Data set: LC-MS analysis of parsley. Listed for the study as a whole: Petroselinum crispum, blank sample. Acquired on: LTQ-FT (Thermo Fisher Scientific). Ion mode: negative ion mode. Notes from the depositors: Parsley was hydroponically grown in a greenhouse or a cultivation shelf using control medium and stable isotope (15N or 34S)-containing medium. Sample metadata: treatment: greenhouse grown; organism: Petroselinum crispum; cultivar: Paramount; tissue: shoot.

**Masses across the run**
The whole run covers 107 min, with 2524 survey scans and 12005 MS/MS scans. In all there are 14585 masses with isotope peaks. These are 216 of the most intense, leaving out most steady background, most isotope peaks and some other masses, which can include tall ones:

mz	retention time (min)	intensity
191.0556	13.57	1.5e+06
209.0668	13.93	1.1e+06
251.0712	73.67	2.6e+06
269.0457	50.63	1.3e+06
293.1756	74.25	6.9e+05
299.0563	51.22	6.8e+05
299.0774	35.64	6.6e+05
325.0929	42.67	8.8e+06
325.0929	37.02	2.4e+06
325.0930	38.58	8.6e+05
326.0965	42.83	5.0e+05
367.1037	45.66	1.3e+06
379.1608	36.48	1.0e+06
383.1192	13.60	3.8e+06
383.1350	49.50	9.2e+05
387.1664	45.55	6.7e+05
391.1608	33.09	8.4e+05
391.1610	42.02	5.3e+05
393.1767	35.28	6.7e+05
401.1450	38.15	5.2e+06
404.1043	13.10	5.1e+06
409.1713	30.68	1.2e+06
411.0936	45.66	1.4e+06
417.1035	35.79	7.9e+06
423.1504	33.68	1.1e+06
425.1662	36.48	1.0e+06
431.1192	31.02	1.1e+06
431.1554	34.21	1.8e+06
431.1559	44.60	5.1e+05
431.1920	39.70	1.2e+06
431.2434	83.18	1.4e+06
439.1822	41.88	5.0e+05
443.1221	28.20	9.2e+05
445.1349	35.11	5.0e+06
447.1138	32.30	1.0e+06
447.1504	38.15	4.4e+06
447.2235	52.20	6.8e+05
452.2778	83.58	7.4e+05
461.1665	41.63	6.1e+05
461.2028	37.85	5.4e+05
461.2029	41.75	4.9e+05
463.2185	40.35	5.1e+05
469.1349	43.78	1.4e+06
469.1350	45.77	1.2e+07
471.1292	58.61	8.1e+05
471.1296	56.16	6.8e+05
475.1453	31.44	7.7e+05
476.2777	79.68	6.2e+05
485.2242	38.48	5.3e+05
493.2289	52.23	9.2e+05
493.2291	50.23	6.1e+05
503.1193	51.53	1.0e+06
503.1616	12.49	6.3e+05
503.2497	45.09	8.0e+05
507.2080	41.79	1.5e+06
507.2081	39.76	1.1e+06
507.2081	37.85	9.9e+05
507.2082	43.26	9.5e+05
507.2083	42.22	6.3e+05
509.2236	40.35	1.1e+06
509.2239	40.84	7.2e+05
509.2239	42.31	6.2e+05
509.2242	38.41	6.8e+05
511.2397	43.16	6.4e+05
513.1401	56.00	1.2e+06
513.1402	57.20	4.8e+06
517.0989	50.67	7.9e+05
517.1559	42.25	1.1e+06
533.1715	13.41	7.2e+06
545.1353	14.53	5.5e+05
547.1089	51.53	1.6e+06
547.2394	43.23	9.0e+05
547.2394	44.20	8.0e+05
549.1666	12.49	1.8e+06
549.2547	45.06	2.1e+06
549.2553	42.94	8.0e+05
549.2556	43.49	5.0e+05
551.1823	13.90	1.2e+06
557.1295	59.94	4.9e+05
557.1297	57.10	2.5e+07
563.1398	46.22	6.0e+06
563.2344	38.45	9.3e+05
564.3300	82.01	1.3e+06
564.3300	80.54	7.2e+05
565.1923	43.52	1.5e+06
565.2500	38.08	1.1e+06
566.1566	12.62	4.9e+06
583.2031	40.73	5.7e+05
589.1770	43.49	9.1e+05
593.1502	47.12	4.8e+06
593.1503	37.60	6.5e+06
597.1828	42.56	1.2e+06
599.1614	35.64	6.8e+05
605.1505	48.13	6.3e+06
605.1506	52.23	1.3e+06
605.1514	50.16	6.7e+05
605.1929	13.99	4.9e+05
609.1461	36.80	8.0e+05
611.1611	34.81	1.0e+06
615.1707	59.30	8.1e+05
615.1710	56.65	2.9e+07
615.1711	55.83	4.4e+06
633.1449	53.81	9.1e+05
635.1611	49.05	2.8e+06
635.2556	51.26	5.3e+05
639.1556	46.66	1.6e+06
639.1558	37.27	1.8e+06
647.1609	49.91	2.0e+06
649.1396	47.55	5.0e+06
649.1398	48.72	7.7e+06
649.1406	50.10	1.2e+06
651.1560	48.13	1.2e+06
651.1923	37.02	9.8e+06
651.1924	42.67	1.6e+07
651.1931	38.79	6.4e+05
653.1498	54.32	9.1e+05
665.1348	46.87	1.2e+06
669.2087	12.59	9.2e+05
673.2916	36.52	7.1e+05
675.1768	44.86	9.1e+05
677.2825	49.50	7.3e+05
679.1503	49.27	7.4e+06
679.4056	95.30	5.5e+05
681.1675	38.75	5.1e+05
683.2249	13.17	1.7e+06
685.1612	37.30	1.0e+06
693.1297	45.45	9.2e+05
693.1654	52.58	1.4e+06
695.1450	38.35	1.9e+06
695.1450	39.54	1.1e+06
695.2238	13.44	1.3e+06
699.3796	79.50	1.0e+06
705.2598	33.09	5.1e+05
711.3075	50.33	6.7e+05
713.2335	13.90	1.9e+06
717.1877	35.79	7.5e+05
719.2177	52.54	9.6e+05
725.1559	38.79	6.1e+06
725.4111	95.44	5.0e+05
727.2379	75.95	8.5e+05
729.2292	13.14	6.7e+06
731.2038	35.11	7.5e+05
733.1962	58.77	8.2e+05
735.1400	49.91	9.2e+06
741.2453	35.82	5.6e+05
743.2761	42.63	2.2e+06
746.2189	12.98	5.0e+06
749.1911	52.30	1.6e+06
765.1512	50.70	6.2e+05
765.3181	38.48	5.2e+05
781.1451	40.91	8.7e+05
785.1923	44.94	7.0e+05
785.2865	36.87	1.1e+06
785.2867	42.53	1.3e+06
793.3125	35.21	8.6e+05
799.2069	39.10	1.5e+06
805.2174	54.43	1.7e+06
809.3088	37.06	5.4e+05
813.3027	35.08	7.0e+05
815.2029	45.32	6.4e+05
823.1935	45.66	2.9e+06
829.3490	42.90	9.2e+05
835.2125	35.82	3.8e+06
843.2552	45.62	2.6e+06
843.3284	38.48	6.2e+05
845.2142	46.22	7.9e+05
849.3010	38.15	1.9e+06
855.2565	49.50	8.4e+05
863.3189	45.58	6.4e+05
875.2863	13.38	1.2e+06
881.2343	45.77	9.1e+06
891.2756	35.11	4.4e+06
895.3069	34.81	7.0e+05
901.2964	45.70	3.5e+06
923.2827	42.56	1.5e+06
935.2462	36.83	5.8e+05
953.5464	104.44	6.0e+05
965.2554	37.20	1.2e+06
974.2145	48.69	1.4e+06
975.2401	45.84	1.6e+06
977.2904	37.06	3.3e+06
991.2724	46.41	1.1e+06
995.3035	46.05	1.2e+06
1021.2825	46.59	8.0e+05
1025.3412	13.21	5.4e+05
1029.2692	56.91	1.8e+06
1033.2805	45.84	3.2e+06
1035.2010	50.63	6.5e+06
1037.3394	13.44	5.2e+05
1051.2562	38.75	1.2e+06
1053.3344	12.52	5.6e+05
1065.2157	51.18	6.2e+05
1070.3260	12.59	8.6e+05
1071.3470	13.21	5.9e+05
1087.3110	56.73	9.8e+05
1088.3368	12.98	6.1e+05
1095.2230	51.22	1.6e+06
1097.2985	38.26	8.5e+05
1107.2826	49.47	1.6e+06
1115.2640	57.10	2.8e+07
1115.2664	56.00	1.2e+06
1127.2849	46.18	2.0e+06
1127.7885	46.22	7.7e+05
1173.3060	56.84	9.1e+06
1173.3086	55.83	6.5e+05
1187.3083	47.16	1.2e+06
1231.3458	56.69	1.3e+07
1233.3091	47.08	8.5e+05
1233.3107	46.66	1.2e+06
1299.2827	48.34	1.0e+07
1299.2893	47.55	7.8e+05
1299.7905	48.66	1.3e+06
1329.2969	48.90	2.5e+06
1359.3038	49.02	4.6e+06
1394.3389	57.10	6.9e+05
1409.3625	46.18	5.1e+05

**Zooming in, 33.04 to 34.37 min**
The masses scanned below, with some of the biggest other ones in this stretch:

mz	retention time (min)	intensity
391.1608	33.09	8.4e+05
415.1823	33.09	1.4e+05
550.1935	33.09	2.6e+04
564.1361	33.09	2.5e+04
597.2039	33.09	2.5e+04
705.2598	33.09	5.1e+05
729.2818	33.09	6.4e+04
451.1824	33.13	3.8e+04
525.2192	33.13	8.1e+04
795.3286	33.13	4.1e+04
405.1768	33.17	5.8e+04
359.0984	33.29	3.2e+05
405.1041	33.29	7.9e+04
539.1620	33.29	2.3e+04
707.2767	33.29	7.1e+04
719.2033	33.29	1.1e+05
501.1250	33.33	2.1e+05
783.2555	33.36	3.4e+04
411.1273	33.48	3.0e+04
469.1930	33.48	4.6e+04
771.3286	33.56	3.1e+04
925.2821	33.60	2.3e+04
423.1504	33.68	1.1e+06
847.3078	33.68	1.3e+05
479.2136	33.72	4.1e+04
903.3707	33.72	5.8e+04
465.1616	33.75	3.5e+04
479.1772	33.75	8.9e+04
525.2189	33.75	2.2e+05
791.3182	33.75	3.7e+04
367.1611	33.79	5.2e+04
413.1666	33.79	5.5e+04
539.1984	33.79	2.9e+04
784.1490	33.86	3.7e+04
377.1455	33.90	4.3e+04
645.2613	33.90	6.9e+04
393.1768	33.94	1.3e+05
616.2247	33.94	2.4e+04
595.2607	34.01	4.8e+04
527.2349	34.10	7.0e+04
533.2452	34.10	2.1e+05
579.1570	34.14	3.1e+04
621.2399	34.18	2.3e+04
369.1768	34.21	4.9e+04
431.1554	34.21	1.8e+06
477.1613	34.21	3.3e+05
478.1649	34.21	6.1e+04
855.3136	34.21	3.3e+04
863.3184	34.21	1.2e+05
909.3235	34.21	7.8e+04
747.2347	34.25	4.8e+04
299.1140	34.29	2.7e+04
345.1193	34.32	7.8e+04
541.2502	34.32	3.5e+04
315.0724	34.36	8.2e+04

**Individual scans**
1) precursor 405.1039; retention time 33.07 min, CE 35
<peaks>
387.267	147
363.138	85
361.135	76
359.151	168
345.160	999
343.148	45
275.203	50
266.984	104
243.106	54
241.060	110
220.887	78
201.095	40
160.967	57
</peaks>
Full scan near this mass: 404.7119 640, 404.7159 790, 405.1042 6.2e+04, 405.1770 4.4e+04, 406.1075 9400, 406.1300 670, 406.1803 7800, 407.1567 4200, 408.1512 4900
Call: Ion formula probably C16H21O12-. Another ion of the same compound would help confirm this. Much of the strong signal is not assigned to this ion.

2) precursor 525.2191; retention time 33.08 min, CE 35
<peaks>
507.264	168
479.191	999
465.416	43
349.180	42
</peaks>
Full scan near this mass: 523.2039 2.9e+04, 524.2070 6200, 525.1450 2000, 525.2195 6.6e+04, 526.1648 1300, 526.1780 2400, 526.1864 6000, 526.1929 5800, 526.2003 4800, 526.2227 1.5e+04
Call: Candidate ion formulas, none certain: C30H32F3N2OS-, score 0.56. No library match.

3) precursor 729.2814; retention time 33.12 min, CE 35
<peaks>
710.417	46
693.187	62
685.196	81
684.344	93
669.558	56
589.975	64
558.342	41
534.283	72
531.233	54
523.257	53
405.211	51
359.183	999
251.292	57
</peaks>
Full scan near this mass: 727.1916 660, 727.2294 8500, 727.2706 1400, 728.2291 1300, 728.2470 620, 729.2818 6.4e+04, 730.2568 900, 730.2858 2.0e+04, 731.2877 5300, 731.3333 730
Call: Candidate ion formulas, none certain: C35H45N4O11S-, score 0.09. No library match.

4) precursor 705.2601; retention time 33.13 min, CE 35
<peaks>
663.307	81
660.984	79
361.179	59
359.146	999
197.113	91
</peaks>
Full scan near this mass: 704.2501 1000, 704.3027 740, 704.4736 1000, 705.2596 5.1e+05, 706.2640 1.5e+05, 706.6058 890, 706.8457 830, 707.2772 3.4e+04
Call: Ion formula probably C31H45O18-. Confidence 0.59.
Fragment ions:
  359.146: C27H19O-

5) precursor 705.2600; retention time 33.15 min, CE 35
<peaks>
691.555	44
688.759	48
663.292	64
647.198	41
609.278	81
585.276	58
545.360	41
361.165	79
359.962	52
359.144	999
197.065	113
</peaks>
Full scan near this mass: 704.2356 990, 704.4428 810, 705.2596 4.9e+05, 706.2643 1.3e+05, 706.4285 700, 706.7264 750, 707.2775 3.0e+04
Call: Ion formula probably C31H45O18-. Confidence 0.57.
Fragment ions:
  359.144: C27H19O-
  361.165: C20H25O6-

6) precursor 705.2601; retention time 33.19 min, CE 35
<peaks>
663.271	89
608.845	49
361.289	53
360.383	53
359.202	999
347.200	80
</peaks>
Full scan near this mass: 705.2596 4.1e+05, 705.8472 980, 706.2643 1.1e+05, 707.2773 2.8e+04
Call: Ion formula probably C31H45O18-. This scan alone may not settle the call. Confidence 0.83.
Fragment ions:
  347.200: C24H27O2-
  359.202: C25H27O2-

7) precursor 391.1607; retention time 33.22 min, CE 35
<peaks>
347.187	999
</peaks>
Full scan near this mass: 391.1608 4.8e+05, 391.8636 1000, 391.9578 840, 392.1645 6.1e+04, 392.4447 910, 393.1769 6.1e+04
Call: Composition C17H27O10-; not identified further. This scan alone may not settle the call. Much of the strong signal is not assigned to this ion.

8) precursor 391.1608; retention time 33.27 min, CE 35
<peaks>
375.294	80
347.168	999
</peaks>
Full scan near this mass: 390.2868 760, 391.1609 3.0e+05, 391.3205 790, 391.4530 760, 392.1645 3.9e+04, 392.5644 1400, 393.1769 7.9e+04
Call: Composition C17H27O10-; not identified further. This scan alone may not settle the call.

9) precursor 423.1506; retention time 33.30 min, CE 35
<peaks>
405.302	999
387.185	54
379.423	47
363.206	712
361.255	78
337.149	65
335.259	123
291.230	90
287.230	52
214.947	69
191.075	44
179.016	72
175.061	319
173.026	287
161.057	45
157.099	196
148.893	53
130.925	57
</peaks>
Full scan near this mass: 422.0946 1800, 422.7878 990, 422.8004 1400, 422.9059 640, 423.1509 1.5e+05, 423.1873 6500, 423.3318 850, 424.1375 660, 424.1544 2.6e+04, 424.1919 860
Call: Ion formula probably C17H27O12-. Much of the strong signal is not assigned to this ion.

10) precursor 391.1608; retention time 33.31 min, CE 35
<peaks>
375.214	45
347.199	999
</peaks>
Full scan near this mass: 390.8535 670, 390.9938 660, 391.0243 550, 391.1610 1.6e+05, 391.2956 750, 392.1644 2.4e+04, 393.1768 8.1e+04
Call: Composition C17H27O10-; not identified further. This scan alone may not settle the call. Much of the strong signal is not assigned to this ion.

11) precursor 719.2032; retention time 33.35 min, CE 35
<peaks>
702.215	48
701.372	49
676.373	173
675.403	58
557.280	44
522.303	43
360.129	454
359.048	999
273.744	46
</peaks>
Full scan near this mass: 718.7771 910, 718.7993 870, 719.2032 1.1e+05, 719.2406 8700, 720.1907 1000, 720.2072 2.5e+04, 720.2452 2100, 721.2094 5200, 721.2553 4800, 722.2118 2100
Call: Ion formula probably C30H39O20-. This scan alone may not settle the call. Confidence 0.72.
Fragment ions:
  359.048: C10H15O14-

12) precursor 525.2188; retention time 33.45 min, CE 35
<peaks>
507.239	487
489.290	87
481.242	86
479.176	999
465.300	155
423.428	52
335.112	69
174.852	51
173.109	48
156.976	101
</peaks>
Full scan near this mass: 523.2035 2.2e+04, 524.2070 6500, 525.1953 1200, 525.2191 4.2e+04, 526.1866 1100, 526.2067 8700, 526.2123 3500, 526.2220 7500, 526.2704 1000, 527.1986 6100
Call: Ion formula probably C22H37O14-. This scan alone may not settle the call. Confidence 0.83.
Fragment ions:
  479.176: C20H31O13- (loss of C2H6O)

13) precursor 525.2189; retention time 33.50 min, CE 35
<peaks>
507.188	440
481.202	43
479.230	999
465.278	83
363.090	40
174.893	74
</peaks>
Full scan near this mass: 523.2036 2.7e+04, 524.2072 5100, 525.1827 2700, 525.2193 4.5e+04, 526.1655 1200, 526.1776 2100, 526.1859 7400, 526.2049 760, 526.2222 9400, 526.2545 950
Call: Ion formula probably C22H37O14-. This scan alone may not settle the call. Much of the strong signal is not assigned to this ion.

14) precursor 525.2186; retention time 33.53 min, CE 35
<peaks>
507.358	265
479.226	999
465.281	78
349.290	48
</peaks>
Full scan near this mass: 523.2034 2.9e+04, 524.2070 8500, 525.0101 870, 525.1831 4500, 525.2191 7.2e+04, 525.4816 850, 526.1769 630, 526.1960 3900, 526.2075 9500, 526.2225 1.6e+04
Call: Ion formula probably C22H37O14-. This scan alone may not settle the call. Much of the strong signal is not assigned to this ion.

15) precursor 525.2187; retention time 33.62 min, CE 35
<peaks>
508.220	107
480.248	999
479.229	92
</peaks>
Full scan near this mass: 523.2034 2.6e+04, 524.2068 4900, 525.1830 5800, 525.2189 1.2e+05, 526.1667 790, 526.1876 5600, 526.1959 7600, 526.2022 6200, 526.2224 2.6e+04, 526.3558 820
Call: Ion formula probably C22H37O14-. This scan alone may not settle the call. Much of the strong signal is not assigned to this ion.

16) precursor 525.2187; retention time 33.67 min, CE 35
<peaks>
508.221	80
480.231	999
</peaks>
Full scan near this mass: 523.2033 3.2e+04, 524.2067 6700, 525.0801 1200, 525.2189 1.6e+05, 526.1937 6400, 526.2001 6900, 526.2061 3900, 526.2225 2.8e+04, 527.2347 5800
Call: Ion formula probably C22H37O14-. This scan alone may not settle the call. Much of the strong signal is not assigned to this ion.

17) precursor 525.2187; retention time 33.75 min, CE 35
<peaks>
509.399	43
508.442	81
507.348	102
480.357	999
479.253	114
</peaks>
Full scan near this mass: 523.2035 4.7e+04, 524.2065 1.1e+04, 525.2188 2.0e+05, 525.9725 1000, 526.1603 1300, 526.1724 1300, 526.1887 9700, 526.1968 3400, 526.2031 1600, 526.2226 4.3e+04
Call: Ion formula probably C22H37O14-. This scan alone may not settle the call. Much of the strong signal is not assigned to this ion.

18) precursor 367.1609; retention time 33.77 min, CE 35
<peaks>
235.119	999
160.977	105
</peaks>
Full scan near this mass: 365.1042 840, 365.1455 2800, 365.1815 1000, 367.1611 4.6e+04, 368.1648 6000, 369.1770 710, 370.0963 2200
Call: Ion formula probably C15H27O10-. Confidence 0.59.
Fragment ions:
  235.119: C10H19O6-

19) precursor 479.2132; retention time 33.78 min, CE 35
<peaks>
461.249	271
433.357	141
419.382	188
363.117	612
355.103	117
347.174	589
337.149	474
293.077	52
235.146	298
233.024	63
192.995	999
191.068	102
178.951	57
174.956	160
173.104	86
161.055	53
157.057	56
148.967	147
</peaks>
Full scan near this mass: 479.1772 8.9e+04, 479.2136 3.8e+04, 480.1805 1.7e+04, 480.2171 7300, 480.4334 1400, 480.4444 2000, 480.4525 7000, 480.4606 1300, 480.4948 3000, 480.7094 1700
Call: Ion formula probably C21H35O12-. Another ion of the same compound would help confirm this. Much of the strong signal is not assigned to this ion. The spectrum may be mixed.

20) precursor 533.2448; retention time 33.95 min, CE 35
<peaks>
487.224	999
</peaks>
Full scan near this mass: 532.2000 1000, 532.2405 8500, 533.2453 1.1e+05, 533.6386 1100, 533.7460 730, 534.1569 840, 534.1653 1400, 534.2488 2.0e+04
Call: Candidate ion formulas, none certain: C29H36F3N2O2S-, score 0.36. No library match.

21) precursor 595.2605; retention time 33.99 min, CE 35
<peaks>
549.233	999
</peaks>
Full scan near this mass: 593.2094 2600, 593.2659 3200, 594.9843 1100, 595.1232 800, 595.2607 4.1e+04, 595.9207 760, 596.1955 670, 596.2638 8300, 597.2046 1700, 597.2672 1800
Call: Candidate ion formulas, none certain: C39H35N2O4-, score 0.18. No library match.

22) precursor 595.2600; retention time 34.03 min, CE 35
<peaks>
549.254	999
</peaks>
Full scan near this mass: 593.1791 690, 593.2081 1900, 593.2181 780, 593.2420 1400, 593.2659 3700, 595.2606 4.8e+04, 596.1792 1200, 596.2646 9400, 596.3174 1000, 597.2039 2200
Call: Ion formula probably C26H43O15-. Confidence 0.64.
Fragment ions:
  549.254: C25H41O13- (loss of CH2O2)

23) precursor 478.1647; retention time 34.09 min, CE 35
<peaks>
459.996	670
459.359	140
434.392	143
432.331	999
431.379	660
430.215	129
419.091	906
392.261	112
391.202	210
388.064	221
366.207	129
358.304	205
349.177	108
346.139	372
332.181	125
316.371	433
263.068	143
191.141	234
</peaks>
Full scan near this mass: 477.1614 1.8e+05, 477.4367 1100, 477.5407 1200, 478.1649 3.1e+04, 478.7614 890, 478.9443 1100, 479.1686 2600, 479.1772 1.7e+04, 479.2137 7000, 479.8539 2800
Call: Neutral losses: C3H9N to 419.091. No formula scored well. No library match.

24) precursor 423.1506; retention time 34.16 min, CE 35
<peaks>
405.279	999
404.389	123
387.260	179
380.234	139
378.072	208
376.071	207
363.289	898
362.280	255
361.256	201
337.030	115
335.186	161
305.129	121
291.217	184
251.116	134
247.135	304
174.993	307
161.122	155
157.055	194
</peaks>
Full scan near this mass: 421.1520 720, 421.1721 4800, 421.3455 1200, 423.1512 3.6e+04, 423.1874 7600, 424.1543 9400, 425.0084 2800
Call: Ion formula probably C17H27O12-. This scan alone may not settle the call. Much of the strong signal is not assigned to this ion.

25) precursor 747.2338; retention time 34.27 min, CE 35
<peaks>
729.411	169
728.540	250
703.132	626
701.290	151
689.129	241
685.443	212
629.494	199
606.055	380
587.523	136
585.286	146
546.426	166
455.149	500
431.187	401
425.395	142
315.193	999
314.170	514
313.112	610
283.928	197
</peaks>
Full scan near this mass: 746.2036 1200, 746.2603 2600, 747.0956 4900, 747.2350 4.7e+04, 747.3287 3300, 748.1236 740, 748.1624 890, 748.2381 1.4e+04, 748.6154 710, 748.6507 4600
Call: Ion formula probably C32H43O20-. This scan alone may not settle the call. Much of the strong signal is not assigned to this ion.

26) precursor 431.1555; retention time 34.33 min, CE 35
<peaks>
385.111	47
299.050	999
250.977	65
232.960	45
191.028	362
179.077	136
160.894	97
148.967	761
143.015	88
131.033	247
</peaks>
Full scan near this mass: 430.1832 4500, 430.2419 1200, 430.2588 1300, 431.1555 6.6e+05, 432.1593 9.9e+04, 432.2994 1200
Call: Ion formula probably C19H27O11-. Another ion of the same compound would help confirm this. Much of the strong signal is not assigned to this ion.

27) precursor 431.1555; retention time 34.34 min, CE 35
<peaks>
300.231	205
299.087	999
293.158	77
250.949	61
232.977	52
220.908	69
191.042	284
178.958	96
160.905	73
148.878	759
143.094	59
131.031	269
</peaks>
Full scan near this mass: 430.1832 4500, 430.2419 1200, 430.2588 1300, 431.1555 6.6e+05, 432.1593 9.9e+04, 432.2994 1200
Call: Ion formula probably C19H27O11-. Another ion of the same compound would help confirm this. Much of the strong signal is not assigned to this ion.

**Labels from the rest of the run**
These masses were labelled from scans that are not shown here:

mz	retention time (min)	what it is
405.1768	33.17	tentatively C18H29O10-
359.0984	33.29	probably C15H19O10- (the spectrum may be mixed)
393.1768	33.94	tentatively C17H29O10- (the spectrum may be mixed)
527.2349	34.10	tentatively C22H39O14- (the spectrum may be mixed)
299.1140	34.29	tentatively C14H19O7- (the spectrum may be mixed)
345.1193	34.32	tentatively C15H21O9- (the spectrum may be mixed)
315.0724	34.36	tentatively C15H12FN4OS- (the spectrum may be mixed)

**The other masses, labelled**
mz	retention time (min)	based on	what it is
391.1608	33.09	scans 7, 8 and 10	probably C17H27O10- (the spectrum may be mixed)
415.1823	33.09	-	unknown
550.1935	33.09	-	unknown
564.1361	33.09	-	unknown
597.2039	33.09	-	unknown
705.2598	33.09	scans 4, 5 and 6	tentatively C31H45O18-
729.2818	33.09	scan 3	unknown
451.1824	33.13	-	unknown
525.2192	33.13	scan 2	unknown
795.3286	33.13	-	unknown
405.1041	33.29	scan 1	tentatively C16H21O12- (the spectrum may be mixed)
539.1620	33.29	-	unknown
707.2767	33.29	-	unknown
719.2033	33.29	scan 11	tentatively C30H39O20-
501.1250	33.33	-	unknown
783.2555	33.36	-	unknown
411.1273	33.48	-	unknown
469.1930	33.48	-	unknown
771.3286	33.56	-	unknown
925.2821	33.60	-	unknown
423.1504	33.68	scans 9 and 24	tentatively C17H27O12- (the spectrum may be mixed)
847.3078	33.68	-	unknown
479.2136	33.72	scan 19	tentatively C21H35O12- (the spectrum may be mixed)
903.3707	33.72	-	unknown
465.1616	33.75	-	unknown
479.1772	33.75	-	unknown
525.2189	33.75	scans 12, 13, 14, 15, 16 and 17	tentatively C22H37O14-
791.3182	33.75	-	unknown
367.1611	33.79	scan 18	tentatively C15H27O10-
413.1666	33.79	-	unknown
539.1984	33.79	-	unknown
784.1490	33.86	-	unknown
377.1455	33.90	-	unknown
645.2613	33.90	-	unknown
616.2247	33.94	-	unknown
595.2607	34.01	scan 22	tentatively C26H43O15-
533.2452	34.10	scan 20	unknown
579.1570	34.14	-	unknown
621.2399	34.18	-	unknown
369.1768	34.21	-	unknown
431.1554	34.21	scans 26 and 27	tentatively C19H27O11- (the spectrum may be mixed), which with 477.1613 and 863.3184 fits [M-H]- of C19H28O11
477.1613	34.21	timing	probably [M+HCOO]- of the molecule that gives 431.1554 (tentatively C19H28O11)
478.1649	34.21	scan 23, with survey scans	probably an isotope peak of 477.1613
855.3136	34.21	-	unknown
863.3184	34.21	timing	probably [2M-H]- of the molecule that gives 431.1554 (tentatively C19H28O11)
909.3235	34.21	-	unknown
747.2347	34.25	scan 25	tentatively C32H43O20- (the spectrum may be mixed)
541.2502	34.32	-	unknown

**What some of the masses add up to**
- At 34.21 min, 3 masses probably come from one molecule, C19H28O11: 431.1554 [M-H]-, 477.1613 [M+HCOO]- and 863.3184 [2M-H]-.